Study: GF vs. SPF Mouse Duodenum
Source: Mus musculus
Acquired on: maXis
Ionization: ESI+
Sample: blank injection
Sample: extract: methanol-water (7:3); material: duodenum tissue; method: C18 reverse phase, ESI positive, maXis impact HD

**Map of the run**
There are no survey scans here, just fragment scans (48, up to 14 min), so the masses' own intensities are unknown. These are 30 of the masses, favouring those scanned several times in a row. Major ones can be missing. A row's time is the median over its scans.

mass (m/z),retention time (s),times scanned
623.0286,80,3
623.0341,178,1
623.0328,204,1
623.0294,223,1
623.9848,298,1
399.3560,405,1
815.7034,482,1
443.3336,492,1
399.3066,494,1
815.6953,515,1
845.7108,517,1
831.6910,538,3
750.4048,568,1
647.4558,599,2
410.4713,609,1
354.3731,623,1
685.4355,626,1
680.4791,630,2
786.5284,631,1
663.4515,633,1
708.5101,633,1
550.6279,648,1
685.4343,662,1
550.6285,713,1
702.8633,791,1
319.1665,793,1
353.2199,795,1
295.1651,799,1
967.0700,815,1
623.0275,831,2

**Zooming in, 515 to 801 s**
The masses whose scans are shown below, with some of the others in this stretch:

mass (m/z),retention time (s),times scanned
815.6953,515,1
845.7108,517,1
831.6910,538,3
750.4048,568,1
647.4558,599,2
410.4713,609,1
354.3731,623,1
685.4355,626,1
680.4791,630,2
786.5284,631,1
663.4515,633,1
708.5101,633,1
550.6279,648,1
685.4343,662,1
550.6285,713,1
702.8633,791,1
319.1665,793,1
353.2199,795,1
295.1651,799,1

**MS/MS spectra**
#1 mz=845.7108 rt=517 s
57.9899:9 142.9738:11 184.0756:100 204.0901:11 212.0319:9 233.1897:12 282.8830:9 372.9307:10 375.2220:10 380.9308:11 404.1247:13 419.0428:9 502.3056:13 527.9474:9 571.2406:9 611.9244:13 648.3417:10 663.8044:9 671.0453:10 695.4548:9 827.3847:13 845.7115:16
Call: Tentatively the lipid PC O-40:2 (C48H94NO7P, [M+NH4]+). Estimated probability 0.62.
Annotated peaks:
m/z 142.9738 CH4O6P+
m/z 184.0756 C12H10NO+
m/z 212.0319 C5H11NO6P+
m/z 233.1897 C16H25O+
m/z 845.7115 C48H98N2O7P+ (precursor)

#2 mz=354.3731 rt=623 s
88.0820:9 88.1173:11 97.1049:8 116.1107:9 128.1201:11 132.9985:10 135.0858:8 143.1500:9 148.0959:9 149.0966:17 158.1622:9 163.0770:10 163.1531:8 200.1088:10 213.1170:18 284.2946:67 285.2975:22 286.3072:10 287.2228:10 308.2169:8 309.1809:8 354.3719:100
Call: Ion formula probably C23H48NO+.

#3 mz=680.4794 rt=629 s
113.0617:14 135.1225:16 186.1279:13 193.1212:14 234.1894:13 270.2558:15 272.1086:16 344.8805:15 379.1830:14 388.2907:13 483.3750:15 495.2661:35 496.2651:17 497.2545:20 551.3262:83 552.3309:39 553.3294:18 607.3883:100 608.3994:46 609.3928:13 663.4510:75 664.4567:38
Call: Tentatively Tris(2,4-di-tert-butylphenyl)phosphate, CC(C)(C)c1ccc(OP(=O)(Oc2ccc(C(C)(C)C)cc2C(C)(C)C)Oc2ccc(C(C)(C)C)cc2C(C)(C)C)c(C(C)(C)C)c1 or a related isomer (C42H63O4P, [M+NH4]+).

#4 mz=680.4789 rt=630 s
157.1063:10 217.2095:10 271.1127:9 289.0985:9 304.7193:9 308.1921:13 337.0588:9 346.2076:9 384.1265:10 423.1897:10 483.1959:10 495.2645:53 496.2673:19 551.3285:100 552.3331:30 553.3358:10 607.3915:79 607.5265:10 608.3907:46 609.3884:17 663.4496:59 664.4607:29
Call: Tentatively Tris(2,4-di-tert-butylphenyl)phosphate, CC(C)(C)c1ccc(OP(=O)(Oc2ccc(C(C)(C)C)cc2C(C)(C)C)Oc2ccc(C(C)(C)C)cc2C(C)(C)C)c(C(C)(C)C)c1 or a related isomer (C42H63O4P, [M+NH4]+). Estimated probability 0.58.
Ranked candidates for C42H63O4P [M+NH4]+:
Tris(2,4-di-tert-butylphenyl)phosphate, CC(C)(C)c1ccc(OP(=O)(Oc2ccc(C(C)(C)C)cc2C(C)(C)C)Oc2ccc(C(C)(C)C)cc2C(C)(C)C)c(C(C)(C)C)c1: 0.43
other: 0.57
Annotated peaks:
m/z 271.1127 C20H15O+
m/z 289.0985 C16H18O3P+
m/z 495.2645 C30H40O4P+
m/z 551.3285 C34H48O4P+
m/z 607.3915 C38H56O4P+
m/z 664.4607 C42H65O4P+•

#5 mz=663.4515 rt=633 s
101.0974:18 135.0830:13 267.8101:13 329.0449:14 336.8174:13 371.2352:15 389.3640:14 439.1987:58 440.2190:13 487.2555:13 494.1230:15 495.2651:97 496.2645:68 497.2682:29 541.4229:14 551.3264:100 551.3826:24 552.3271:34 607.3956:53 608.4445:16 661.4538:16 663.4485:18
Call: Appears at about the same time as scan 3, and the two masses fit one molecule, C42H63O4P, as [M+NH4]+ there and [M+H]+ here. Tentatively Tris(2,4-di-tert-butylphenyl)phosphate, CC(C)(C)c1ccc(OP(=O)(Oc2ccc(C(C)(C)C)cc2C(C)(C)C)Oc2ccc(C(C)(C)C)cc2C(C)(C)C)c(C(C)(C)C)c1 or a related isomer (C42H63O4P, [M+H]+). Some main peaks are unassigned, so the spectrum may be mixed.

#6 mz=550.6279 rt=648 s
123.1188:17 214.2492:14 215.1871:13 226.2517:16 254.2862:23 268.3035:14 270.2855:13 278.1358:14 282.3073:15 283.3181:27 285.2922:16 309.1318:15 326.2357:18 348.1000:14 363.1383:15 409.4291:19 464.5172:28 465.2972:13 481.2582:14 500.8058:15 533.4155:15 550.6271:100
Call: Ion formula probably C38H80N+. Some main peaks are unassigned, so the spectrum may be mixed.

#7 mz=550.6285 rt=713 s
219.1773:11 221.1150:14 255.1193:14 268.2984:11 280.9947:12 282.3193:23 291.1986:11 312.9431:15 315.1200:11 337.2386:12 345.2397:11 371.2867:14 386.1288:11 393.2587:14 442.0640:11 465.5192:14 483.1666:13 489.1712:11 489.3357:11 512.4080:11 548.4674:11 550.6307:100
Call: Ion formula probably C38H80N+. Some main peaks are unassigned, so the spectrum may be mixed.

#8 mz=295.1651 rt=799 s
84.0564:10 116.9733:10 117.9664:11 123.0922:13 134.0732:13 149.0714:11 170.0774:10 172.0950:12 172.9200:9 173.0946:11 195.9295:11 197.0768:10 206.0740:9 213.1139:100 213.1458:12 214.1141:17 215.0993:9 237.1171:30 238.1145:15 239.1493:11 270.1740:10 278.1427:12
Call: Small ions: 123.0922 C7H11N2+. Candidate ion formulas, none certain: C15H23N2O4+ 0.10.

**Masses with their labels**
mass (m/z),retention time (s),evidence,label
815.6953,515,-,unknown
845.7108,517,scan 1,"tentatively PC O-40:2, C48H94NO7P [M+NH4]+"
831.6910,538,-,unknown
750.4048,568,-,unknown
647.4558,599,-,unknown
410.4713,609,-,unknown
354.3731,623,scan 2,tentatively C23H48NO+
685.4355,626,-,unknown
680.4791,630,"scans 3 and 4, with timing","probably [M+NH4]+ of the molecule that gives 663.4515 (tentatively Tris(2,4-di-tert-butylphenyl)phosphate or an isomer), usually a lab contaminant"
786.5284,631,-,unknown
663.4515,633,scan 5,"tentatively Tris(2,4-di-tert-butylphenyl)phosphate or an isomer, C42H63O4P [M+H]+ (the spectrum may be mixed), usually a lab contaminant"
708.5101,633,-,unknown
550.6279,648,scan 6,tentatively C38H80N+ (the spectrum may be mixed)
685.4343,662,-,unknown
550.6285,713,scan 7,tentatively C38H80N+ (the spectrum may be mixed)
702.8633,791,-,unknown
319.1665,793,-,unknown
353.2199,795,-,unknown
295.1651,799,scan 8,unknown

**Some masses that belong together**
- At 633 s, 2 masses probably come from one molecule, tentatively Tris(2,4-di-tert-butylphenyl)phosphate or an isomer (C42H63O4P), usually a lab contaminant: 663.4515 [M+H]+ and 680.4791 [M+NH4]+.